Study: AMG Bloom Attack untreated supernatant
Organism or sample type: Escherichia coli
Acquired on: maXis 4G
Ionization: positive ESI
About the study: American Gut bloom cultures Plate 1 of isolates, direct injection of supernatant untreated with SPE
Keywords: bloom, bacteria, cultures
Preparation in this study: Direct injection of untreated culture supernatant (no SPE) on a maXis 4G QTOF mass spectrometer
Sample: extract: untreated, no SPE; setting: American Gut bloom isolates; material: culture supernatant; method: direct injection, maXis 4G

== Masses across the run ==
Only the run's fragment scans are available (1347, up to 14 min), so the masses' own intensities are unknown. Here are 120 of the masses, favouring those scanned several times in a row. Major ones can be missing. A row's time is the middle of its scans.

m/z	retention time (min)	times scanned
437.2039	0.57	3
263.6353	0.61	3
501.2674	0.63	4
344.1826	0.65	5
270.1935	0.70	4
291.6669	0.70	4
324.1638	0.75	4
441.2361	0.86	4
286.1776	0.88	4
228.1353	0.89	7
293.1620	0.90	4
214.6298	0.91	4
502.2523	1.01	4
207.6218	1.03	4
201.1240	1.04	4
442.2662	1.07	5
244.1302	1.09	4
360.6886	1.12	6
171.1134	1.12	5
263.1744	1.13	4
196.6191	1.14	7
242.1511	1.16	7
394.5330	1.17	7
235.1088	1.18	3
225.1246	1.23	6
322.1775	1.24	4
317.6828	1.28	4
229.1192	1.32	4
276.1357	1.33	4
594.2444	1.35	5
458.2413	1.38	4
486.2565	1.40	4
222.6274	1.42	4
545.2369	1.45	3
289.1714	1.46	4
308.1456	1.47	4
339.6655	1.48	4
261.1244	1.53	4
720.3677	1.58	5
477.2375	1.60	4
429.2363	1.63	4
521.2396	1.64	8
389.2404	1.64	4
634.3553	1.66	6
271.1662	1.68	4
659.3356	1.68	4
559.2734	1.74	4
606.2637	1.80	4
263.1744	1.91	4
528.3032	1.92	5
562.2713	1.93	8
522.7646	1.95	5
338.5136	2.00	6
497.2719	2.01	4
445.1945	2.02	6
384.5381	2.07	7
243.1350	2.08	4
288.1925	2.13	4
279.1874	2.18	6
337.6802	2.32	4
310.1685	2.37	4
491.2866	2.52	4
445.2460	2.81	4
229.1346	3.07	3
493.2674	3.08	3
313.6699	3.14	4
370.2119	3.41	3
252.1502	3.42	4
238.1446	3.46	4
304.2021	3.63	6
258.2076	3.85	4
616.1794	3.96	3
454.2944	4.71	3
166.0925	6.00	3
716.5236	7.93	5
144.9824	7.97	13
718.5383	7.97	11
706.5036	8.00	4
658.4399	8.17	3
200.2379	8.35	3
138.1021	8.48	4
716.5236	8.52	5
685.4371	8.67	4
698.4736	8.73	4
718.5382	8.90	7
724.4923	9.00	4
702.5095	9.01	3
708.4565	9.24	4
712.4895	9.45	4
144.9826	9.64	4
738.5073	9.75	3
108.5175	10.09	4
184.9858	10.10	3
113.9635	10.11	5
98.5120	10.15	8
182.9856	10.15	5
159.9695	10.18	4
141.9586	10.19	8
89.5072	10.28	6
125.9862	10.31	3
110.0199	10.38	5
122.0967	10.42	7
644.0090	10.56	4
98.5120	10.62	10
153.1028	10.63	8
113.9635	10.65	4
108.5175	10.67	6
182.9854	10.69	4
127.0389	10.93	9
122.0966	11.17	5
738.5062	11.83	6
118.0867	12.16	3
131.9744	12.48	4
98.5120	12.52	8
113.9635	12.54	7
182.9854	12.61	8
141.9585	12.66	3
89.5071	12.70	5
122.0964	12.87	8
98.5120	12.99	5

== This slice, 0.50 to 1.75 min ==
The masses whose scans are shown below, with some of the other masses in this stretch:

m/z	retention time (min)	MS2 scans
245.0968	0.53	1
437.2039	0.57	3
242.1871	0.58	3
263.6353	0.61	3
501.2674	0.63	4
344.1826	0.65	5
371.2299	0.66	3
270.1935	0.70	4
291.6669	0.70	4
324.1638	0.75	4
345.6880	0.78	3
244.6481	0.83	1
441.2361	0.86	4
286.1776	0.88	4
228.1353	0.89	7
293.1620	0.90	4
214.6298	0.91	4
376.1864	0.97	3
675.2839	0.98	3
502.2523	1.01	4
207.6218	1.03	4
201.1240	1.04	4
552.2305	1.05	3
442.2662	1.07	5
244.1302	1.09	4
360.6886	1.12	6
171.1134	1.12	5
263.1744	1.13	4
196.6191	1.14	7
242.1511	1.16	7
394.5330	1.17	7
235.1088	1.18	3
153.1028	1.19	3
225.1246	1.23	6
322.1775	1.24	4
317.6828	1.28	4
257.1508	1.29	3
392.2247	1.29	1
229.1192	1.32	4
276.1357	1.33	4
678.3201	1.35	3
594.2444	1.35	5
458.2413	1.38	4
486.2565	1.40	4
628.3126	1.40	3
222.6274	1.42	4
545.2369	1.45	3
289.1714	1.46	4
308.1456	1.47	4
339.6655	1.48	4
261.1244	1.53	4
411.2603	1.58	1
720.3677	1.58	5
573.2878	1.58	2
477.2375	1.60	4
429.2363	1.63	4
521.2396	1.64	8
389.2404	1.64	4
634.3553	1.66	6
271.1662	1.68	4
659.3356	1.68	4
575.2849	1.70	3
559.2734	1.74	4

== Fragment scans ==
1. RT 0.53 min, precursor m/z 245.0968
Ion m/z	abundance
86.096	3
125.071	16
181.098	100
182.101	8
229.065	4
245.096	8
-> [M+H]+ of C10H16N2O3S; a weak lead is Cyclo(L-Pro-OMet), C[S+]([O-])CCC1NC(=O)C2CCCN2C1=O or something close to it. Class: Carboxylic acids and derivatives.
Fragment ions: 125.071 C6H9N2O+; 181.098 C9H13N2O2+; 229.065 C9H13N2O3S+; 245.096 C10H17N2O3S+ precursor

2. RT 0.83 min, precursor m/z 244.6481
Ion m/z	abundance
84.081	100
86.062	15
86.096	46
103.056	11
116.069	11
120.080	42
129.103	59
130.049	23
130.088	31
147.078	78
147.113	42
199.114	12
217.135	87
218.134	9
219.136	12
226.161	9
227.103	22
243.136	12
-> Not annotated.

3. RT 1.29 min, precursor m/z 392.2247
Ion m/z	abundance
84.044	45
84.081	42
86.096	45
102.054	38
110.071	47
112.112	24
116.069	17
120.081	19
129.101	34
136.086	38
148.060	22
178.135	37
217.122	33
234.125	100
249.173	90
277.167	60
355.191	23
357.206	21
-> Low-mass fragments fit 120.081 C8H10N+, 112.112 C7H14N+, 110.071 C5H8N3+, 102.054 C4H8NO2+, 86.096 C5H12N+, 84.081 C5H10N+, 84.044 C4H6NO+.

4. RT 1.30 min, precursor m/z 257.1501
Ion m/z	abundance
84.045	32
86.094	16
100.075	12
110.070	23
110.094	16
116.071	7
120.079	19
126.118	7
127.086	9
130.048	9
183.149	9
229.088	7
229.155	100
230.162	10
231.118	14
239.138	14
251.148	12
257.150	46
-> Ion formula probably C12H21N2O4+.
Fragment ions: 84.045 C4H6NO+; 116.071 C5H10NO2+; 127.086 C6H11N2O+; 183.149 C10H19N2O+; 229.155 C11H21N2O3+; 239.138 C12H19N2O3+; 257.150 C12H21N2O4+ precursor

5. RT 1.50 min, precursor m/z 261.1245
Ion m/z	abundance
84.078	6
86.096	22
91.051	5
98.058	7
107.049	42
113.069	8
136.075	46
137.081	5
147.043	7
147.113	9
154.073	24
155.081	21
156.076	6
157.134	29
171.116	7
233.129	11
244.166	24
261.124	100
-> The ion is C14H17N2O3+. May be an in-source fragment.
Fragment ions: 86.096 C5H12N+; 91.051 C2H7N2O2+; 107.049 C7H7O+; 136.075 C8H10NO+; 147.043 C9H7O2+; 154.073 C7H10N2O2+•; 155.081 C7H11N2O2+; 171.116 C13H15+; 233.129 C13H17N2O2+; 261.124 C14H17N2O3+ precursor

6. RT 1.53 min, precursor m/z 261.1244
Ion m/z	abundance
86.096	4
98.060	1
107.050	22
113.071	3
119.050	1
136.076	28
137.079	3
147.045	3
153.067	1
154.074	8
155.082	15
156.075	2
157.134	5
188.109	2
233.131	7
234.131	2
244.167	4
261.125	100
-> Level 3: C14H16N2O3 | [M+H]+ | cyclo(tyrosyl-prolyl) or isomer | O=C1C(Cc2ccc(O)cc2)N=C(O)C2CCCN12.
Fragment ions: 98.060 C5H8NO+; 107.050 C7H7O+; 113.071 C5H9N2O+; 119.050 C8H7O+; 136.076 C8H10NO+; 147.045 C9H7O2+; 154.074 C7H10N2O2+•; 155.082 C7H11N2O2+; 261.125 C14H17N2O3+ precursor

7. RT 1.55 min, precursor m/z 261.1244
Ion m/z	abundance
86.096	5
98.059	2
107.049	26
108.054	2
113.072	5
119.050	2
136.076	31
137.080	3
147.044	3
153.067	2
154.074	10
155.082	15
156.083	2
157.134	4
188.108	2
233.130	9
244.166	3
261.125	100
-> C14H16N2O3, [M+H]+: cyclo(tyrosyl-prolyl) or an isomer (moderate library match). C1(=O)C(Cc2ccc(O)cc2)N=C(O)C2CCCN12.
Fragment ions: 107.049 C7H7O+; 113.072 C5H9N2O+; 119.050 C8H7O+; 136.076 C8H10NO+; 147.044 C9H7O2+; 153.067 C7H9N2O2+; 154.074 C7H10N2O2+•; 155.082 C7H11N2O2+; 261.125 C14H17N2O3+ precursor

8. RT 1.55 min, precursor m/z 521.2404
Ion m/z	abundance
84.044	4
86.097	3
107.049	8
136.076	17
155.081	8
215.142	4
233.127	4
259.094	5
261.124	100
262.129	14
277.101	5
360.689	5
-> The ion is C28H33N4O6+. Class: Carboxylic acids and derivatives.
Fragment ions: 84.044 C4H6NO+; 107.049 C7H7O+; 136.076 C8H10NO+; 155.081 C7H11N2O2+; 259.094 C10H15N2O6+; 261.124 C14H17N2O3+; 277.101 C22H13+

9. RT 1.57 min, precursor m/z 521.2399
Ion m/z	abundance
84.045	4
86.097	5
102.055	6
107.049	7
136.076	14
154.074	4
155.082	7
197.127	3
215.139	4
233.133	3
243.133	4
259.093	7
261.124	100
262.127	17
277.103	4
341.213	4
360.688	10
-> The ion is C28H33N4O6+.
Fragment ions: 86.097 C5H12N+; 102.055 C4H8NO2+; 107.049 C7H7O+; 136.076 C8H10NO+; 155.082 C7H11N2O2+; 215.139 C10H19N2O3+; 259.093 C10H15N2O6+; 261.124 C14H17N2O3+

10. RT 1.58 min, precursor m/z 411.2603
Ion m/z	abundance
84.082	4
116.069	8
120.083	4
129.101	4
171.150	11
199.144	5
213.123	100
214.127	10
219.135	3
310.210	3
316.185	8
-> [M+H]+ of C20H34N4O5; probably CC(C)C(N)C(=O)NC(C(=O)N1CCCC1C(=O)N1CCCC1C(=O)O)C(C)C or a near isomer.
Fragment ions: 84.082 C5H10N+; 171.150 C9H19N2O+; 199.144 C10H19N2O2+; 213.123 C10H17N2O3+; 316.185 C14H26N3O5+

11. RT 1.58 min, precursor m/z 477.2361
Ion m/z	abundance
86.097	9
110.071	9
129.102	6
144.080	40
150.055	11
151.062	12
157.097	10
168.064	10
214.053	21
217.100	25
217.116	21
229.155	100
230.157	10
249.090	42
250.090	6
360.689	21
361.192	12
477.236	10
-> Likely formula C20H36N4O7S ([M+H]+, ion C20H37N4O7S+). A better scan would help confirm this.
Possible structures for C20H36N4O7S [M+H]+ (probability): CCC(C)C(NC(=O)C1CCCN1C(=O)C(CCS(C)=O)NC(=O)C(N)C(C)O)C(=O)O (in silico): 0.07; CC(C)CC(NC(=O)C1CCCN1C(=O)C(CCS(C)=O)NC(=O)C(N)C(C)O)C(=O)O (in silico): 0.03; other: 0.90
Fragment ions: 86.097 C5H12N+; 110.071 C5H8N3+; 129.102 C6H13N2O+; 144.080 C10H10N+; 150.055 C8H8NO2+; 151.062 C6H7N4O+; 157.097 C7H13N2O2+; 214.053 C9H12NO3S+; 217.100 C9H17N2O2S+; 229.155 C11H21N2O3+; 250.090 C13H16NO2S+; 361.192 C15H29N4O4S+; 477.236 C20H37N4O7S+ precursor

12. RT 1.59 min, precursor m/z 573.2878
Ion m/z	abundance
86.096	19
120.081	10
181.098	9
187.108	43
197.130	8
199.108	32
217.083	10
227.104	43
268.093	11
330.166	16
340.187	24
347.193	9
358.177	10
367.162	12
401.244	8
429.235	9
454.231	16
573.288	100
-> Likely formula C24H40N6O10 ([M+H]+, ion C24H41N6O10+).
Possible structures for C24H40N6O10 [M+H]+ (probability): CC(C)CC(NC(=O)C(CCC(=O)O)NC(=O)C1CCCN1)C(=O)NC(CC(N)=O)C(=O)NC(C(=O)O)C(C)O (in silico): 0.11; other: 0.89
Fragment ions: 86.096 C5H12N+; 120.081 C8H10N+; 181.098 C9H13N2O2+; 187.108 C8H15N2O3+; 197.130 C10H17N2O2+; 199.108 C9H15N2O3+; 268.093 C11H14N3O5+; 330.166 C14H24N3O6+; 340.187 C16H26N3O5+; 347.193 C14H27N4O6+; 429.235 C19H33N4O7+; 454.231 C20H32N5O7+; 573.288 C24H41N6O10+ precursor

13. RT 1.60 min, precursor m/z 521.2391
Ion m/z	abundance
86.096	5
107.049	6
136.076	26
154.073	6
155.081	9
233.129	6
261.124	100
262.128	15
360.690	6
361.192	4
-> The ion is C28H33N4O6+.
Fragment ions: 86.096 C5H12N+; 107.049 C7H7O+; 136.076 C8H10NO+; 155.081 C7H11N2O2+; 233.129 C13H17N2O2+; 261.124 C14H17N2O3+

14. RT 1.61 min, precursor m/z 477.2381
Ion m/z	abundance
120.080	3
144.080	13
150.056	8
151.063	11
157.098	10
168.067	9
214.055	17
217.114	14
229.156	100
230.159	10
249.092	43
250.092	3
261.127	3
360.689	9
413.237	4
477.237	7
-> Likely formula C20H36N4O7S ([M+H]+, ion C20H37N4O7S+). A better scan would help confirm this.
Possible structures for C20H36N4O7S [M+H]+ (probability): CCC(C)C(NC(=O)C1CCCN1C(=O)C(CCS(C)=O)NC(=O)C(N)C(C)O)C(=O)O (in silico): 0.07; CC(C)CC(NC(=O)C1CCCN1C(=O)C(CCS(C)=O)NC(=O)C(N)C(C)O)C(=O)O (in silico): 0.03; other: 0.90
Fragment ions: 144.080 C10H10N+; 150.056 C8H8NO2+; 151.063 C8H9NO2+•; 157.098 C7H13N2O2+; 168.067 C8H10NO3+; 229.156 C11H21N2O3+; 477.237 C20H37N4O7S+ precursor

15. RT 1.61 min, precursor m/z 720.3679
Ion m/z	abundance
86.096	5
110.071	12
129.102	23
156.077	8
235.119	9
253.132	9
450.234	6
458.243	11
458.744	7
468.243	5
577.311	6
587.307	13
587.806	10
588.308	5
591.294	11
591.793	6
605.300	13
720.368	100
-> Likely formula C32H49N9O10 ([M+H]+, ion C32H50N9O10+). A better scan would help confirm this.
Fragment ions: 86.096 C5H12N+; 110.071 C5H8N3+; 129.102 C6H13N2O+; 156.077 C6H10N3O2+; 458.243 C23H32N5O5+; 720.368 C32H50N9O10+ precursor

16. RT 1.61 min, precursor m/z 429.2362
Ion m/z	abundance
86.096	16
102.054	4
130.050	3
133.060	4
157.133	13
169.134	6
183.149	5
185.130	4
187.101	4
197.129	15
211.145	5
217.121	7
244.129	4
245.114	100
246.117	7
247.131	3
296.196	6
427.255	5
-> Likely formula C19H32N4O7 ([M+H]+, ion C19H33N4O7+).
Possible structures for C19H32N4O7 [M+H]+ (probability): CCC(C)C(NC(=O)C(C)N)C(=O)N1CCCC1C(=O)NC(CCC(=O)O)C(=O)O (in silico): 0.09; CC(C)CC(NC(=O)C(C)N)C(=O)N1CCCC1C(=O)NC(CCC(=O)O)C(=O)O (in silico): 0.04; other: 0.87
Fragment ions: 86.096 C5H12N+; 157.133 C8H17N2O+; 169.134 C9H17N2O+; 183.149 C10H19N2O+; 197.129 C10H17N2O2+; 211.145 C11H19N2O2+; 245.114 C10H17N2O5+; 296.196 C15H26N3O3+

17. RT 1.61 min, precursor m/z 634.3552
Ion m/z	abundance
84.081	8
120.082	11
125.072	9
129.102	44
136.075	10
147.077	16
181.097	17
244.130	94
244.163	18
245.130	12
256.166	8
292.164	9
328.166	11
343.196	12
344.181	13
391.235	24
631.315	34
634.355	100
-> Likely formula C30H47N7O8 ([M+H]+, ion C30H48N7O8+). A better scan would help confirm this.
Possible structures for C30H47N7O8 [M+H]+ (probability): CC(C)C(NC(=O)C(CCCCN)NC(=O)C(N)Cc1ccc(O)cc1)C(=O)N1CCCC1C(=O)NC(CCC(N)=O)C(=O)O (in silico): 0.10; CC(C)C(NC(=O)C(Cc1ccc(O)cc1)NC(=O)C(N)CCCCN)C(=O)N1CCCC1C(=O)NC(CCC(N)=O)C(=O)O (in silico): 0.03; other: 0.87
Fragment ions: 84.081 C5H10N+; 120.082 C8H10N+; 125.072 C6H9N2O+; 129.102 C6H13N2O+; 136.075 C6H8N4+•; 147.077 C5H11N2O3+; 181.097 C9H13N2O2+; 245.130 C14H17N2O2+; 256.166 C12H22N3O3+; 328.166 C18H22N3O3+; 634.355 C30H48N7O8+ precursor

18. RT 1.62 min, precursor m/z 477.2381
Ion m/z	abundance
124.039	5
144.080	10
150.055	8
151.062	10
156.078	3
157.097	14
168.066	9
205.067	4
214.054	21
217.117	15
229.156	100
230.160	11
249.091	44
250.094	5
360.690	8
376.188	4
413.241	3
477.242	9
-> Likely formula C20H36N4O7S ([M+H]+, ion C20H37N4O7S+). Class: Polypeptides.
Possible structures for C20H36N4O7S [M+H]+ (probability): CCC(C)C(NC(=O)C1CCCN1C(=O)C(CCS(C)=O)NC(=O)C(N)C(C)O)C(=O)O (in silico): 0.08; CC(C)CC(NC(=O)C1CCCN1C(=O)C(CCS(C)=O)NC(=O)C(N)C(C)O)C(=O)O (in silico): 0.03; other: 0.89
Fragment ions: 124.039 C6H6NO2+; 144.080 C10H10N+; 150.055 C8H8NO2+; 151.062 C6H7N4O+; 157.097 C7H13N2O2+; 168.066 C8H10NO3+; 214.054 C9H12NO3S+; 229.156 C11H21N2O3+; 477.242 C20H37N4O7S+ precursor

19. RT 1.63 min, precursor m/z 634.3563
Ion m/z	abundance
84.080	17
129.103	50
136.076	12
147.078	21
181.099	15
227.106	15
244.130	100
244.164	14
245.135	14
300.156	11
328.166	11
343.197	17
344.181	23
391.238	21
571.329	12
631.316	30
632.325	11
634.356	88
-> Likely formula C30H47N7O8 ([M+H]+, ion C30H48N7O8+). A better scan would help confirm this.
Possible structures for C30H47N7O8 [M+H]+ (probability): CC(C)C(NC(=O)C(CCCCN)NC(=O)C(N)Cc1ccc(O)cc1)C(=O)N1CCCC1C(=O)NC(CCC(N)=O)C(=O)O (in silico): 0.11; CC(C)C(NC(=O)C(Cc1ccc(O)cc1)NC(=O)C(N)CCCCN)C(=O)N1CCCC1C(=O)NC(CCC(N)=O)C(=O)O (in silico): 0.03; other: 0.86
Fragment ions: 84.080 C5H10N+; 129.103 C6H13N2O+; 136.076 C8H10NO+; 227.106 C15H15O2+; 328.166 C18H22N3O3+; 343.197 C15H27N4O5+; 391.238 C25H31N2O2+; 571.329 C25H45N7O8+•; 634.356 C30H48N7O8+ precursor

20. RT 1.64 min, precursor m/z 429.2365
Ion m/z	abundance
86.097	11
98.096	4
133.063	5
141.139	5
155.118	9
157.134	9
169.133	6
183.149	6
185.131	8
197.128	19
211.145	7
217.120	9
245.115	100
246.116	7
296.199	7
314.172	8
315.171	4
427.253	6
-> Likely formula C19H32N4O7 ([M+H]+, ion C19H33N4O7+). A better scan would help confirm this.
Possible structures for C19H32N4O7 [M+H]+ (probability): CCC(C)C(NC(=O)C(C)N)C(=O)N1CCCC1C(=O)NC(CCC(=O)O)C(=O)O (in silico): 0.08; CC(C)CC(NC(=O)C(C)N)C(=O)N1CCCC1C(=O)NC(CCC(=O)O)C(=O)O (in silico): 0.03; other: 0.89
Fragment ions: 86.097 C5H12N+; 98.096 C6H12N+; 141.139 C8H17N2+; 155.118 C8H15N2O+; 157.134 C8H17N2O+; 169.133 C9H17N2O+; 183.149 C10H19N2O+; 197.128 C10H17N2O2+; 211.145 C11H19N2O2+; 217.120 C9H17N2O4+; 245.115 C10H17N2O5+; 314.172 C14H24N3O5+

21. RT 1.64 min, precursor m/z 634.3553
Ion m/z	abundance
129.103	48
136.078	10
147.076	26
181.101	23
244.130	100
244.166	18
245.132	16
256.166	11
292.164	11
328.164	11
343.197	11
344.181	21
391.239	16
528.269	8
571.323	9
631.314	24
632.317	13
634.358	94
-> Likely formula C30H47N7O8 ([M+H]+, ion C30H48N7O8+). A better scan would help confirm this.
Possible structures for C30H47N7O8 [M+H]+ (probability): CC(C)C(NC(=O)C(CCCCN)NC(=O)C(N)Cc1ccc(O)cc1)C(=O)N1CCCC1C(=O)NC(CCC(N)=O)C(=O)O (in silico): 0.10; CC(C)C(NC(=O)C(Cc1ccc(O)cc1)NC(=O)C(N)CCCCN)C(=O)N1CCCC1C(=O)NC(CCC(N)=O)C(=O)O (in silico): 0.03; other: 0.87
Fragment ions: 129.103 C6H13N2O+; 147.076 C5H11N2O3+; 181.101 C14H13+; 244.166 C11H22N3O3+; 256.166 C12H22N3O3+; 343.197 C15H27N4O5+; 391.239 C25H31N2O2+; 528.269 C28H38N3O7+; 571.323 C29H43N6O6+; 634.358 C30H48N7O8+ precursor

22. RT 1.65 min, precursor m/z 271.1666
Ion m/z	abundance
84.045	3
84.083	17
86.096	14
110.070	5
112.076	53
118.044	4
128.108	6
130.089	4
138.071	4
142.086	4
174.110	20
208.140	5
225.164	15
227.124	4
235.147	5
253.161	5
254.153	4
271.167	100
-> Ion formula probably C13H23N2O4+.
Fragment ions: 84.045 C4H6NO+; 86.096 C5H12N+; 112.076 C6H10NO+; 128.108 C7H14NO+; 142.086 C7H12NO2+; 271.167 C13H23N2O4+ precursor

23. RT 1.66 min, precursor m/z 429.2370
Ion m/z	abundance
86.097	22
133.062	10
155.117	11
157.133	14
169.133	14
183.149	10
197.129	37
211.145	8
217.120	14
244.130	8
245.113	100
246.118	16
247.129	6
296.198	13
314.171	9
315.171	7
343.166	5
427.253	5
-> Likely formula C19H32N4O7 ([M+H]+, ion C19H33N4O7+). Class: Polypeptides. A better scan would help confirm this.
Possible structures for C19H32N4O7 [M+H]+ (probability): CCC(C)C(NC(=O)C(C)N)C(=O)N1CCCC1C(=O)NC(CCC(=O)O)C(=O)O (in silico): 0.07; CC(C)CC(NC(=O)C(C)N)C(=O)N1CCCC1C(=O)NC(CCC(=O)O)C(=O)O (in silico): 0.03; other: 0.90
Fragment ions: 86.097 C5H12N+; 133.062 C4H9N2O3+; 155.117 C8H15N2O+; 169.133 C9H17N2O+; 183.149 C10H19N2O+; 197.129 C10H17N2O2+; 211.145 C11H19N2O2+; 217.120 C9H17N2O4+; 245.113 C10H17N2O5+; 247.129 C10H19N2O5+; 296.198 C15H26N3O3+; 314.171 C14H24N3O5+; 315.171 C18H23N2O3+

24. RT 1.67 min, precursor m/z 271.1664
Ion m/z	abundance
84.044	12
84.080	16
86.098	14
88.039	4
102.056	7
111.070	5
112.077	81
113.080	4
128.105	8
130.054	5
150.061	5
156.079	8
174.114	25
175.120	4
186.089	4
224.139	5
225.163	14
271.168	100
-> Low-mass fragments fit 112.077 C6H10NO+, 102.056 C4H8NO2+, 88.039 C3H6NO2+, 84.080 C5H10N+, 84.044 C4H6NO+.

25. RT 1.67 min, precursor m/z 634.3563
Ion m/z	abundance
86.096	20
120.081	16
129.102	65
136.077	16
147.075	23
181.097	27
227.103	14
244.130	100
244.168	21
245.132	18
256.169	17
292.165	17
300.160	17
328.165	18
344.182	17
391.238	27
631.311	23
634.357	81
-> Likely formula C30H47N7O8 ([M+H]+, ion C30H48N7O8+). A better scan would help confirm this.
Possible structures for C30H47N7O8 [M+H]+ (probability): CC(C)C(NC(=O)C(CCCCN)NC(=O)C(N)Cc1ccc(O)cc1)C(=O)N1CCCC1C(=O)NC(CCC(N)=O)C(=O)O (in silico): 0.11; CC(C)C(NC(=O)C(Cc1ccc(O)cc1)NC(=O)C(N)CCCCN)C(=O)N1CCCC1C(=O)NC(CCC(N)=O)C(=O)O (in silico): 0.03; other: 0.86
Fragment ions: 86.096 C5H12N+; 120.081 C8H10N+; 129.102 C6H13N2O+; 136.077 C8H10NO+; 181.097 C9H13N2O2+; 292.165 C15H22N3O3+; 300.160 C18H22NO3+; 328.165 C18H22N3O3+; 391.238 C25H31N2O2+; 634.357 C30H48N7O8+ precursor

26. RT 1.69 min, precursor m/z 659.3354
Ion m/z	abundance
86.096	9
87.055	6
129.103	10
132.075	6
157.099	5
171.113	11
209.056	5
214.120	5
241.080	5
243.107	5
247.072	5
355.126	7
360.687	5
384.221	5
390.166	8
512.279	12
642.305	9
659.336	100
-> Likely formula C27H46N8O11 ([M+H]+, ion C27H47N8O11+). A better scan would help confirm this.
Fragment ions: 86.096 C5H12N+; 87.055 C3H7N2O+; 129.103 C6H13N2O+; 171.113 C8H15N2O2+; 390.166 C19H24N3O6+; 512.279 C21H42N3O11+; 659.336 C27H47N8O11+ precursor

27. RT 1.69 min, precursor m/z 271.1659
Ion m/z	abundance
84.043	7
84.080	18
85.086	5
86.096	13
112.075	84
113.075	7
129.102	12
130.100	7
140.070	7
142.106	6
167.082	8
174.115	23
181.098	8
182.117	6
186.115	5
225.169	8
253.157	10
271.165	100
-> The ion is C13H23N2O4+. A better scan would help confirm this.

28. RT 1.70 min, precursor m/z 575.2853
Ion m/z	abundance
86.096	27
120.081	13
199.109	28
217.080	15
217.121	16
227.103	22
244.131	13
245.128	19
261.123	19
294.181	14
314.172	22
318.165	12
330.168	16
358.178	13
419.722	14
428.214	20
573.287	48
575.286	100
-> Low-mass fragments fit 120.081 C8H10N+, 86.096 C5H12N+.

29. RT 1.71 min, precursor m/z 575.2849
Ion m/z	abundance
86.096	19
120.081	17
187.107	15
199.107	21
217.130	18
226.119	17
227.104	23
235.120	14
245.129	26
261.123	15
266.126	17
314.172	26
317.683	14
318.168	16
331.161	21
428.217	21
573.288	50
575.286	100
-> The ion is C27H39N6O8+. A better scan would help confirm this.
Fragment ions: 86.096 C5H12N+; 120.081 C8H10N+; 187.107 C8H15N2O3+; 199.107 C9H15N2O3+; 217.130 C8H17N4O3+; 226.119 C10H16N3O3+; 235.120 C11H15N4O2+; 245.129 C14H17N2O2+; 261.123 C14H17N2O3+; 266.126 C11H16N5O3+; 314.172 C14H24N3O5+; 331.161 C13H23N4O6+; 575.286 C27H39N6O8+ precursor

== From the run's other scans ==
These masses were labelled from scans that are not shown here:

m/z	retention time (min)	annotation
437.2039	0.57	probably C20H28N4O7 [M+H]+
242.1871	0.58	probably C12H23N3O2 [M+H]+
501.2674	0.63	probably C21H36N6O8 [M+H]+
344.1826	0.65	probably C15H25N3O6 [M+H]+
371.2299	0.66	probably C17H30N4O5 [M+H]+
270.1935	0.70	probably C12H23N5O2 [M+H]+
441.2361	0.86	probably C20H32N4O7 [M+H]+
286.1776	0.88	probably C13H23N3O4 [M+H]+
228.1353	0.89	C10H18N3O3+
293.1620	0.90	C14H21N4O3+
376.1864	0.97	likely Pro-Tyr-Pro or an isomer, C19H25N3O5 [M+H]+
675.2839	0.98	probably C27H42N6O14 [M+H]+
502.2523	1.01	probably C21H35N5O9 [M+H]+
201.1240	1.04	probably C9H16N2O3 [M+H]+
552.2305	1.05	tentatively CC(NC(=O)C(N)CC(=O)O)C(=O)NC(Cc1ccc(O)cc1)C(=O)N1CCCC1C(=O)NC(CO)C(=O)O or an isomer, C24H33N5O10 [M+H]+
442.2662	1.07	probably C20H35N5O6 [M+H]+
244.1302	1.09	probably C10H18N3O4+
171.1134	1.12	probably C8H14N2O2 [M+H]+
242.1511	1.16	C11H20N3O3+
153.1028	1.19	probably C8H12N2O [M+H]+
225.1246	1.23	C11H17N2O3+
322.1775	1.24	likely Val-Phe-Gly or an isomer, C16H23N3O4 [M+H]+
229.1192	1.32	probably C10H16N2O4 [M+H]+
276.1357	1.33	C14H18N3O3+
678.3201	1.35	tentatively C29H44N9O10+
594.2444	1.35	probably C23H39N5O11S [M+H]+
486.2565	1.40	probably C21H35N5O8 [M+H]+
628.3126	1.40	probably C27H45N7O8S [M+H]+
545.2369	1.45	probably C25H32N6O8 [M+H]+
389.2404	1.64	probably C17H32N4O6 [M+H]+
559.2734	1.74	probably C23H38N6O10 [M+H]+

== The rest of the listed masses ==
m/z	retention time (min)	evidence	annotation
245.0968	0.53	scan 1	tentatively Cyclo(L-Pro-OMet) or an isomer, C10H16N2O3S [M+H]+
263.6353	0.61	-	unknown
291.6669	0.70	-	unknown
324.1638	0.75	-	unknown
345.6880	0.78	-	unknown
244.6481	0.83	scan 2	unknown
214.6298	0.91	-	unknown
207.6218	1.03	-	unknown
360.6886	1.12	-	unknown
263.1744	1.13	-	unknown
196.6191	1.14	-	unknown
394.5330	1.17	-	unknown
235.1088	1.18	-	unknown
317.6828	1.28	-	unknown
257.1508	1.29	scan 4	tentatively C12H21N2O4+
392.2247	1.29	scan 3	unknown
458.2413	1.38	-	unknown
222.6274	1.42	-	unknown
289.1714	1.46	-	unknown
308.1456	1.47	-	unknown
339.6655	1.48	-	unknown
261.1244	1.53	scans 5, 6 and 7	tentatively cyclo(tyrosyl-prolyl) or an isomer, C14H16N2O3 [M+H]+
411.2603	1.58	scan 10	likely CC(C)C(N)C(=O)NC(C(=O)N1CCCC1C(=O)N1CCCC1C(=O)O)C(C)C or an isomer, C20H34N4O5 [M+H]+
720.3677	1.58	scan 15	probably C32H49N9O10 [M+H]+
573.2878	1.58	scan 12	probably C24H40N6O10 [M+H]+
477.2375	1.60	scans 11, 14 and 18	probably C20H36N4O7S [M+H]+
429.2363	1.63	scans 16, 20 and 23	probably C19H32N4O7 [M+H]+
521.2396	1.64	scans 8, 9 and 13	C28H33N4O6+
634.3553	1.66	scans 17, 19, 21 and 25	probably C30H47N7O8 [M+H]+
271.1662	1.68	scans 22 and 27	tentatively C13H23N2O4+
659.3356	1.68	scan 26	probably C27H46N8O11 [M+H]+
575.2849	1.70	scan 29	probably C27H39N6O8+